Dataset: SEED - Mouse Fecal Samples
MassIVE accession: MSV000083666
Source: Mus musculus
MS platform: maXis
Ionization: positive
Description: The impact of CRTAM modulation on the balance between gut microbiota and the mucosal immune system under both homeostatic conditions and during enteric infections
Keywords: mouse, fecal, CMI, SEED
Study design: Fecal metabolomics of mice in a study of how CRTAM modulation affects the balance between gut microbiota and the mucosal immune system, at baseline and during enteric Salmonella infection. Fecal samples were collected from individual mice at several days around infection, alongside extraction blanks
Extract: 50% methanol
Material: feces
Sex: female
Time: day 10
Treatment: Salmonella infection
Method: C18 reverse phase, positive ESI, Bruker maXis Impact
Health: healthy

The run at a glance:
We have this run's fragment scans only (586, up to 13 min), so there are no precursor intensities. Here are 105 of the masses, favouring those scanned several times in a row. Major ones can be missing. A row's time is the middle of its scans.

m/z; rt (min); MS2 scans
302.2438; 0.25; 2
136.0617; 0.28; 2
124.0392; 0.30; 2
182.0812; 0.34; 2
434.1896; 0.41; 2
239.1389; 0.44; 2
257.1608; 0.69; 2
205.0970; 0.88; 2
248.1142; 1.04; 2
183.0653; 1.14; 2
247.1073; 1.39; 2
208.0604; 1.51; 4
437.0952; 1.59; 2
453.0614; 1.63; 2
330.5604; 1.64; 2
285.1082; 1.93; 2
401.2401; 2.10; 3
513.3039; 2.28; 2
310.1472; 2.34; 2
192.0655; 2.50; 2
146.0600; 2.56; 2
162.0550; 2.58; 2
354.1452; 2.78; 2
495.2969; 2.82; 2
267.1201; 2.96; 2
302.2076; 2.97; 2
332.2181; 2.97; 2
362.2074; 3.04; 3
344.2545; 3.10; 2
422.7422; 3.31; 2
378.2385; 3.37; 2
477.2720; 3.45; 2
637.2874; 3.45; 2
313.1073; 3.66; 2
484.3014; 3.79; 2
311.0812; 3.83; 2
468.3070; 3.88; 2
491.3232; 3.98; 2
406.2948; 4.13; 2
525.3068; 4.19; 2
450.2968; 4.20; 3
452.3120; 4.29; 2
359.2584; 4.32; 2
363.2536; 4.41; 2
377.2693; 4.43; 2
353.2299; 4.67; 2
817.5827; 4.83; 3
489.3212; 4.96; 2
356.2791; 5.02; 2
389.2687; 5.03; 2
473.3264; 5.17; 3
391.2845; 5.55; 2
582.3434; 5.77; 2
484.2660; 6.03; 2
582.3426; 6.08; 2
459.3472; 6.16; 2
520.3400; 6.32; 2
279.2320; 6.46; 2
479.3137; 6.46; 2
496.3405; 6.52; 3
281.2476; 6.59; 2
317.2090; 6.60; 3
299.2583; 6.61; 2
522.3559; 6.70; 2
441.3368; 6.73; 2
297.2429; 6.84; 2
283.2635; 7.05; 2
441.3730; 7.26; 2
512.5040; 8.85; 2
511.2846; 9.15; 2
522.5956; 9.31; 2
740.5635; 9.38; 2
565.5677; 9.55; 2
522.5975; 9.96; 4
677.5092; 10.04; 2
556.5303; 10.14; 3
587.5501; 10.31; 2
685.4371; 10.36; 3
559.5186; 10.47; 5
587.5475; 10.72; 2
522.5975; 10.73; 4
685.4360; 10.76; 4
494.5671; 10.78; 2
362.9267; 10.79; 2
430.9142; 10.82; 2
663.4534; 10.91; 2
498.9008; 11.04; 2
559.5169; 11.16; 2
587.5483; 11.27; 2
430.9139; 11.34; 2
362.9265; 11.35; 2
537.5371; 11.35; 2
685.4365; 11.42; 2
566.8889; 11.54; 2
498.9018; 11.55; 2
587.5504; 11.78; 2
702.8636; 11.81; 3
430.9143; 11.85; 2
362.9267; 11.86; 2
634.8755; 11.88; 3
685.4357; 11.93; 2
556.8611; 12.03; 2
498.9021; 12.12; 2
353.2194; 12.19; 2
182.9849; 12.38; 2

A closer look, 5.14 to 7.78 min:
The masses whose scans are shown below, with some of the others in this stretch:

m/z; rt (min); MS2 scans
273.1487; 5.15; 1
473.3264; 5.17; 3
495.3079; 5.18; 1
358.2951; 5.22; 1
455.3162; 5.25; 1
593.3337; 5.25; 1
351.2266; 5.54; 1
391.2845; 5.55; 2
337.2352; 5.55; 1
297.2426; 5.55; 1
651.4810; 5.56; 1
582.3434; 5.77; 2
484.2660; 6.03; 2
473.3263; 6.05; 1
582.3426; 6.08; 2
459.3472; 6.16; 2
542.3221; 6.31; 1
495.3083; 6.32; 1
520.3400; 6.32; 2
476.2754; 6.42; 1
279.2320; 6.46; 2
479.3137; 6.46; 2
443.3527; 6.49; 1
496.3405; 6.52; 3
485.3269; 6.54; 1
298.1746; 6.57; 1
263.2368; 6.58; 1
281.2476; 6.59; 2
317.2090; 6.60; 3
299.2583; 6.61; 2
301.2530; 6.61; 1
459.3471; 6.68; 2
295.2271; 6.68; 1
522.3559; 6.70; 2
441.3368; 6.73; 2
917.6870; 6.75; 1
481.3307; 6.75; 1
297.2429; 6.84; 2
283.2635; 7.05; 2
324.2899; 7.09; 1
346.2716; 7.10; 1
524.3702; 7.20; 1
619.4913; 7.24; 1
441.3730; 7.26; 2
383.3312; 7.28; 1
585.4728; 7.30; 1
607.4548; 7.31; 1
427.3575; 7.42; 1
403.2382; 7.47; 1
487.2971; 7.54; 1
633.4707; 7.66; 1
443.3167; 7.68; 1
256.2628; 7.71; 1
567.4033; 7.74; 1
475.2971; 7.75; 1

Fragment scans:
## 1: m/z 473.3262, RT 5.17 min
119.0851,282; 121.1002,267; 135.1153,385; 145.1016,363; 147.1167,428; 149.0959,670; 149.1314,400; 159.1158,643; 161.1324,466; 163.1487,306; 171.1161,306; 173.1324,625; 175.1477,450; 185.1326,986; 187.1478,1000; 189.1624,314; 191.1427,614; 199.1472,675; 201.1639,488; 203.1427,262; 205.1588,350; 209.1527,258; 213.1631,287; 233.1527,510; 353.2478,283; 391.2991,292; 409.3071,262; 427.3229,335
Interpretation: Likely formula C29H44O5 ([M+H]+, ion C29H45O5+).

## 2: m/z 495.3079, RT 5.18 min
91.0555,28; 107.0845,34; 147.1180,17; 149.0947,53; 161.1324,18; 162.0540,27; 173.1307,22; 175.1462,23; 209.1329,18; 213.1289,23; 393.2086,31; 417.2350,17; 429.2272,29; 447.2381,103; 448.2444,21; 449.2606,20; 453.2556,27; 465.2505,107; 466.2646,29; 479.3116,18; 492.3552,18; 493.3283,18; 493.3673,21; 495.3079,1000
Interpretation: Appears at about the same time as scan 1, and the two masses fit one molecule, C29H44O5, as [M+H]+ there and [M+Na]+ here. The ion is then C29H44NaO5+.

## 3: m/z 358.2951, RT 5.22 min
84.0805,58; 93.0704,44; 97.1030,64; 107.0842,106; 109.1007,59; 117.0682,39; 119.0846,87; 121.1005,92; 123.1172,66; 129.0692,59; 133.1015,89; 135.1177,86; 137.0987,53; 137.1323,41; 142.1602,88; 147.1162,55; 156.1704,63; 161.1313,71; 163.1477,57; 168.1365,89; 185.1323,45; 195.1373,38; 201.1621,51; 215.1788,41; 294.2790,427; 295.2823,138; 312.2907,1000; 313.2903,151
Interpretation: Ion formula C20H40NO4+; adduct and structure open.

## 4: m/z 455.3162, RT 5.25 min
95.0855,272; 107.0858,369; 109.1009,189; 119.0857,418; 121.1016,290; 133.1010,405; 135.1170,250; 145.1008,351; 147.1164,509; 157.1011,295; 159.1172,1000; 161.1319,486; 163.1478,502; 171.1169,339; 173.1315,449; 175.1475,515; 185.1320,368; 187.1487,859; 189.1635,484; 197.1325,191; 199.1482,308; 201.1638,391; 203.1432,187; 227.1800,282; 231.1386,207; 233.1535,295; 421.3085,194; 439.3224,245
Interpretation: Elutes with scan 1, and the two masses fit one molecule, C29H44O5, as [M+H]+ there and [M+H-H2O]+ here. So this ion is probably C29H43O4+.

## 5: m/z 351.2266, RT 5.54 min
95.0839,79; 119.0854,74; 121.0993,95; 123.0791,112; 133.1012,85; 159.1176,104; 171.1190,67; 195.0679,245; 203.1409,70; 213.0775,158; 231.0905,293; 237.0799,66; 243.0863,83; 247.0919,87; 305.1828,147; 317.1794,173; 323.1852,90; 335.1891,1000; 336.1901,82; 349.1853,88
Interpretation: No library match. Formula: undetermined. Fragments with one fitting formula: 133.1012 C10H13+, 119.0854 C9H11+.

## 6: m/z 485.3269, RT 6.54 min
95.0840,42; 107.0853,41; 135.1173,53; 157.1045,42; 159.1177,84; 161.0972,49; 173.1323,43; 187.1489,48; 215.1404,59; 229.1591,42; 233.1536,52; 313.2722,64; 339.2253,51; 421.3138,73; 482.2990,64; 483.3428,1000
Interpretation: Ion formula probably C30H45O5+. Some main peaks are unassigned, so the spectrum may be mixed.

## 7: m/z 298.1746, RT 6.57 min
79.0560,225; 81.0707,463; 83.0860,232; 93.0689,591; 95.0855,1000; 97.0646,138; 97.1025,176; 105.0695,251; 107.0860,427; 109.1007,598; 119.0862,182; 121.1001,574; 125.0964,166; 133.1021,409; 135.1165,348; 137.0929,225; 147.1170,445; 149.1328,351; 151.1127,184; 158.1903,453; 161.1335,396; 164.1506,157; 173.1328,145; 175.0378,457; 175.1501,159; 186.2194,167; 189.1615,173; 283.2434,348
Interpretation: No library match. Formula: undetermined. Fragments with one fitting formula: 135.1165 C10H15+, 109.1007 C8H13+, 105.0695 C8H9+, 95.0855 C7H11+, 83.0860 C6H11+.

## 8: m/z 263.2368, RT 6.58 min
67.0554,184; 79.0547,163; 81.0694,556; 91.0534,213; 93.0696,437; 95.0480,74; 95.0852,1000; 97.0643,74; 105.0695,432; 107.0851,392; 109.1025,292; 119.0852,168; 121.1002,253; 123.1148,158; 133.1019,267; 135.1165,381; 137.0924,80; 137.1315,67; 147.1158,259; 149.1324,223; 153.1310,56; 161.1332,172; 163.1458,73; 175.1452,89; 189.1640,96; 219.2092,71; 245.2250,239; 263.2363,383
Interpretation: Fragment formulas: 95.0852 C7H11+, 81.0694 C6H9+. Ion formula C18H31O+; adduct and structure open. Likely class: Fatty Acyls.

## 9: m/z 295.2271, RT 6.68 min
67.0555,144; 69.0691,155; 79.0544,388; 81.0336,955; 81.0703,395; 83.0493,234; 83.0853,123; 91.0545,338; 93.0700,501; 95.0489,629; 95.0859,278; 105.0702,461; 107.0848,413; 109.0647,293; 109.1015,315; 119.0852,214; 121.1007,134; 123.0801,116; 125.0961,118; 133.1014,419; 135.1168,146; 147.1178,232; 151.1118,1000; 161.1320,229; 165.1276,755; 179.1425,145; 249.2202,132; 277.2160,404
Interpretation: Likely the lipid FA 18:3;O (C18H30O3, [M+H]+).

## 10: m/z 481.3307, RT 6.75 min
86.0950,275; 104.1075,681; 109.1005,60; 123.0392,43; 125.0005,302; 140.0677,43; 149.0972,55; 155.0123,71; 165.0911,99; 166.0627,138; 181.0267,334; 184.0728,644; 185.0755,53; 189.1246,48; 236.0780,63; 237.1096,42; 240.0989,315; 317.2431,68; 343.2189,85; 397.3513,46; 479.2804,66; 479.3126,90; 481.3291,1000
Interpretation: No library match. Formula: undetermined. Fragments with one fitting formula: 109.1005 C8H13+, 104.1075 C5H14NO+.

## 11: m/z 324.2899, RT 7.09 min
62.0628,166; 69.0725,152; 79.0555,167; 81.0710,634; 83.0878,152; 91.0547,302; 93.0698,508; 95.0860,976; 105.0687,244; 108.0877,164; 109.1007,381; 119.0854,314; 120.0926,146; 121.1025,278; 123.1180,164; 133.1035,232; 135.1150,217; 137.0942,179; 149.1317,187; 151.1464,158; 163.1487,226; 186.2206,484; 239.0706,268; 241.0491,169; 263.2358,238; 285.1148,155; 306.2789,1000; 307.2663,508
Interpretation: Likely the lipid NAE 18:2 (C20H37NO2, [M+H]+). A better scan would help confirm this.

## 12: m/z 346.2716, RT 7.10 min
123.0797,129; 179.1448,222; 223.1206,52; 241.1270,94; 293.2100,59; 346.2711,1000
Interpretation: Comes out with scan 11, and together they fit one molecule, C20H37NO2, as [M+H]+ there and [M+Na]+ here. So this ion is probably C20H37NNaO2+.

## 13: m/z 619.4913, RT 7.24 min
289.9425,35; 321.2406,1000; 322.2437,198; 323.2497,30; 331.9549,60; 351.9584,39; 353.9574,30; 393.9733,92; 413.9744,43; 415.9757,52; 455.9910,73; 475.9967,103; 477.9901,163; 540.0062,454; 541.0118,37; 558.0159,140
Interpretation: Ion formula C36H68NaO6+; adduct and structure open. Some main peaks are unassigned, so the spectrum may be mixed.

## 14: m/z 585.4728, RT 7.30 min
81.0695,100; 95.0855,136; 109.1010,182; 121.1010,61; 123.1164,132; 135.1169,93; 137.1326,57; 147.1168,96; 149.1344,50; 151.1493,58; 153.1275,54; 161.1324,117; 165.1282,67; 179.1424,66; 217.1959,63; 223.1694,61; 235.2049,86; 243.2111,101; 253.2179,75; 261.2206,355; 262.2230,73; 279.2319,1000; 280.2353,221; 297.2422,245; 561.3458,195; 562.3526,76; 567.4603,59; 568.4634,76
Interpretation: Ion formula probably C34H65O7+.

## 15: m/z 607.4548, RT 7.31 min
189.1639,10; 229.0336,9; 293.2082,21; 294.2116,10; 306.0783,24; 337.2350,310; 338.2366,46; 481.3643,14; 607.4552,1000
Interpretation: Assigned ions: 337.2350 C18H34NaO4+, 293.2082 C16H30NaO3+. Ion formula probably C34H64NaO7+.

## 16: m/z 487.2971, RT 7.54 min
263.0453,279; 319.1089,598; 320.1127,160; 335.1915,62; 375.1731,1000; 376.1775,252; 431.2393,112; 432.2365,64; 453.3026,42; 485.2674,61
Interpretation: Fragments: 375.1731 C21H28O4P+, 319.1089 C17H20O4P+. Tentatively CC(C)(C)c1cc2c(c(C(C)(C)C)c1)OP(=O)(O)Oc1c(cc(C(C)(C)C)cc1C(C)(C)C)C2 (C29H43O4P, [M+H]+). Likely class: Organic phosphoric acids and derivatives.
Structure candidates for C29H43O4P [M+H]+, most likely first: CC(C)(C)c1cc2c(c(C(C)(C)C)c1)OP(=O)(O)Oc1c(cc(C(C)(C)C)cc1C(C)(C)C)C2: 0.58 | not listed: 0.42

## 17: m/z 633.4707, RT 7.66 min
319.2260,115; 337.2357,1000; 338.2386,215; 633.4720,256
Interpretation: Likely formula C36H66O7 ([M+Na]+, ion C36H66NaO7+).
Structure candidates for C36H66O7 [M+Na]+, most likely first: CCCCCC=CCC(O)C(O)CCCCCCCC(=O)OC(CCCCCCCC(=O)O)C(O)CC=CCCCCC (in silico): 0.06 | CCCCCC=CCC(O)C(O)CCCCCCCC(=O)OC(CC=CCCCCC)C(O)CCCCCCCC(=O)O (in silico): 0.03 | CCCCCCC(O)CC=CCCCCCCC(O)C(=O)OC(CCCCCCC=CCC(O)CCCCCC)C(=O)O (in silico): 0.03 | not listed: 0.88

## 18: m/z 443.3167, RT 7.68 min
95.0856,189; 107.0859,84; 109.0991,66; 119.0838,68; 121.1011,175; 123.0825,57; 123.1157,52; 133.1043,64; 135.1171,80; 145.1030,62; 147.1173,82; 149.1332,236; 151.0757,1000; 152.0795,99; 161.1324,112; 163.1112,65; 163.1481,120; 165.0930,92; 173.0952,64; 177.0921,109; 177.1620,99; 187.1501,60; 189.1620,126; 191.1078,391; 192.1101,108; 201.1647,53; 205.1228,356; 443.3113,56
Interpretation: Peaks explained: 205.1228 C13H17O2+, 163.1481 C12H19+, 151.0757 C9H11O2+, 149.1332 C11H17+, 121.1011 C9H13+, 95.0856 C7H11+. Likely formula C28H42O4 ([M+H]+, ion C28H43O4+). Likely class: Prenol lipids.
Structure candidates for C28H42O4 [M+H]+, most likely first: CC(=CCCC1(C)CCc2c(C)c(O)cc(C)c2O1)CCC=C(C)CCCC(C)C(=O)O: 0.14 | CC(=CCCC1(C)CCc2cc(O)c(C)c(C)c2O1)CCC=C(C)CCCC(C)C(=O)O (in silico): 0.10 | COC(=O)C(C)CCCC(C)=CCCC(C)=CCCC1(C)CCc2cc(O)cc(C)c2O1: 0.08 | COc1cc(C)c2c(c1)CCC(C)(CCC=C(C)CCC=C(C)CCCC(C)C(=O)O)O2: 0.07 | not listed: 0.61

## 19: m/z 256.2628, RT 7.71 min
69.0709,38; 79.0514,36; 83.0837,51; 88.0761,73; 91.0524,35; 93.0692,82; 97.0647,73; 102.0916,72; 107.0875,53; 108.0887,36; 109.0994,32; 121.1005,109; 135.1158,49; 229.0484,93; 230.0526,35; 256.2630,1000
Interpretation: Tentatively Palmitamide, CCCCCCCCCCCCCCCC(N)=O or a related isomer (C16H33NO, [M+H]+). A better scan would help confirm this.
Structure candidates for C16H33NO [M+H]+, most likely first: Palmitamide, CCCCCCCCCCCCCCCC(N)=O: 0.35 | not listed: 0.65

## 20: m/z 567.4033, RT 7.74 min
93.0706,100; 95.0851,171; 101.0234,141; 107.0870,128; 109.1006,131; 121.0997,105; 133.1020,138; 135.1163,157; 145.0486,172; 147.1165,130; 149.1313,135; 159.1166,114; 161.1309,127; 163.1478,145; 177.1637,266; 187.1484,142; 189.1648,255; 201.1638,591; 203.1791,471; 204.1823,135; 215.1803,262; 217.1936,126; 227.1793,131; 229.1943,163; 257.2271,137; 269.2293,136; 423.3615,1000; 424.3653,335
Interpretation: Assigned ions: 423.3615 C30H47O+, 203.1791 C15H23+, 201.1638 C15H21+, 177.1637 C13H21+. Ion formula probably C36H55O5+.
Structure candidates for C36H56O6 [M+H-H2O]+, most likely first: CC1=C(O)C(=O)CC(OC2CC(C)(C)CC3C4=CCC5C6(C)CCC(O)C(C)(CO)C6CCC5(C)C4(C)CCC23C)O1: 0.14 | not listed: 0.86

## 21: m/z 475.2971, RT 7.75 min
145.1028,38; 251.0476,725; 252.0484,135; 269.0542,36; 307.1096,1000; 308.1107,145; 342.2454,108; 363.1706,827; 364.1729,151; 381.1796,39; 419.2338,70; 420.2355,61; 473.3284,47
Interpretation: Likely formula C28H43O4P ([M+H]+, ion C28H44O4P+). Likely class: Organic phosphoric acids and derivatives.

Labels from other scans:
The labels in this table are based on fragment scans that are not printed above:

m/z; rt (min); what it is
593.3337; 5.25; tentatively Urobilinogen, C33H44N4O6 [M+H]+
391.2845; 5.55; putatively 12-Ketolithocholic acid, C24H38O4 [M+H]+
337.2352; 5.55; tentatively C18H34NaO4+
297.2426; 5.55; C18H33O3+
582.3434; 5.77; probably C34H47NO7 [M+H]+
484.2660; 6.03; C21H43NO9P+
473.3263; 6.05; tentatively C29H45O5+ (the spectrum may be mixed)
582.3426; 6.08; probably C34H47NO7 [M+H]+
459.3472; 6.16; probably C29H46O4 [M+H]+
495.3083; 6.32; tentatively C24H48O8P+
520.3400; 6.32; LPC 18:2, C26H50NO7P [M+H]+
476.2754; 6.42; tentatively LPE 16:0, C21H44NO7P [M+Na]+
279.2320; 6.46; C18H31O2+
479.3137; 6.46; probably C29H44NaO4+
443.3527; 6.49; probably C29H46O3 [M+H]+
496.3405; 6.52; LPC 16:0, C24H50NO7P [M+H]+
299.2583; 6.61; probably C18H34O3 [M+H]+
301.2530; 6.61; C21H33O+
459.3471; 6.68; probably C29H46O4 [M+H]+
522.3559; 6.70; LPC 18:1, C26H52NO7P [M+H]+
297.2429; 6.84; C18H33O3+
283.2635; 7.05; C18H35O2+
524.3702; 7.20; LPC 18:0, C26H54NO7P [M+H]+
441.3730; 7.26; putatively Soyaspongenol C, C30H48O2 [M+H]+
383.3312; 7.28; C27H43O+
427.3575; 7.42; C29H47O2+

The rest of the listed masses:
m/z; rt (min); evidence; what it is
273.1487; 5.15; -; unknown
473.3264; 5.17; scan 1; probably C29H44O5 [M+H]+
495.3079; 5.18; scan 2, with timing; probably [M+Na]+ of the molecule that gives 473.3264 (C29H44O5)
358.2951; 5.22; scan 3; C20H40NO4+
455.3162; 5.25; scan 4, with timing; probably [M+H-H2O]+ of the molecule that gives 473.3264 (C29H44O5)
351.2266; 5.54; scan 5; unknown
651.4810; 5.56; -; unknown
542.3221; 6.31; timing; probably [M+Na]+ of the molecule that gives 520.3400 (LPC 18:2)
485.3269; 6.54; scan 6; tentatively C30H45O5+ (the spectrum may be mixed)
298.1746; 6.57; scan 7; unknown
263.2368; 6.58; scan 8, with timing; probably [M+H-2H2O]+ of the molecule that gives 299.2583 (C18H34O3)
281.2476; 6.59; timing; probably [M+H-H2O]+ of the molecule that gives 299.2583 (C18H34O3)
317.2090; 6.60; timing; probably [M+Na]+ of the molecule that gives 295.2271 (likely FA 18:3;O)
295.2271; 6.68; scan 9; likely FA 18:3;O, C18H30O3 [M+H]+
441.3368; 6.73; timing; probably [M+H-H2O]+ of the molecule that gives 459.3471 (C29H46O4)
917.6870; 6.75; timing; probably [2M+H]+ of the molecule that gives 459.3471 (C29H46O4)
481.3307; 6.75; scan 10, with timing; probably [M+Na]+ of the molecule that gives 459.3471 (C29H46O4)
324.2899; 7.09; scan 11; likely NAE 18:2, C20H37NO2 [M+H]+
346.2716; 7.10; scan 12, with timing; probably [M+Na]+ of the molecule that gives 324.2899 (likely NAE 18:2)
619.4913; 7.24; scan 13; probably C36H68NaO6+ (the spectrum may be mixed)
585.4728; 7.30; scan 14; tentatively C34H65O7+
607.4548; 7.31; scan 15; tentatively C34H64NaO7+
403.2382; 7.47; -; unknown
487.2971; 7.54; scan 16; tentatively CC(C)(C)c1cc2c(c(C(C)(C)C)c1)OP(=O)(O)Oc1c(cc(C(C)(C)C)cc1C(C)(C)C)C2, C29H43O4P [M+H]+, usually a lab contaminant
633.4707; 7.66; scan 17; probably C36H66O7 [M+Na]+
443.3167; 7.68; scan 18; probably C28H42O4 [M+H]+
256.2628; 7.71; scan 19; tentatively Palmitamide or an isomer, C16H33NO [M+H]+, usually a lab contaminant
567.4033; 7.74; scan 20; tentatively C36H55O5+
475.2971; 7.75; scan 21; probably C28H43O4P [M+H]+

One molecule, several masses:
- At 5.17 min, 3 masses probably come from one molecule, C29H44O5: 473.3264 [M+H]+, 495.3079 [M+Na]+ and 455.3162 [M+H-H2O]+.
- At 6.32 min, 2 masses probably come from one molecule, LPC 18:2 (C26H50NO7P): 520.3400 [M+H]+ and 542.3221 [M+Na]+.
- At 6.61 min, 3 masses probably come from one molecule, C18H34O3: 299.2583 [M+H]+, 281.2476 [M+H-H2O]+ and 263.2368 [M+H-2H2O]+.
- At 6.68 min, 4 masses probably come from one molecule, C29H46O4: 459.3471 [M+H]+, 481.3307 [M+Na]+, 441.3368 [M+H-H2O]+ and 917.6870 [2M+H]+.
- At 6.68 min, 2 masses probably come from one molecule, likely FA 18:3;O (C18H30O3): 295.2271 [M+H]+ and 317.2090 [M+Na]+.
- At 7.09 min, 2 masses probably come from one molecule, likely NAE 18:2 (C20H37NO2): 324.2899 [M+H]+ and 346.2716 [M+Na]+.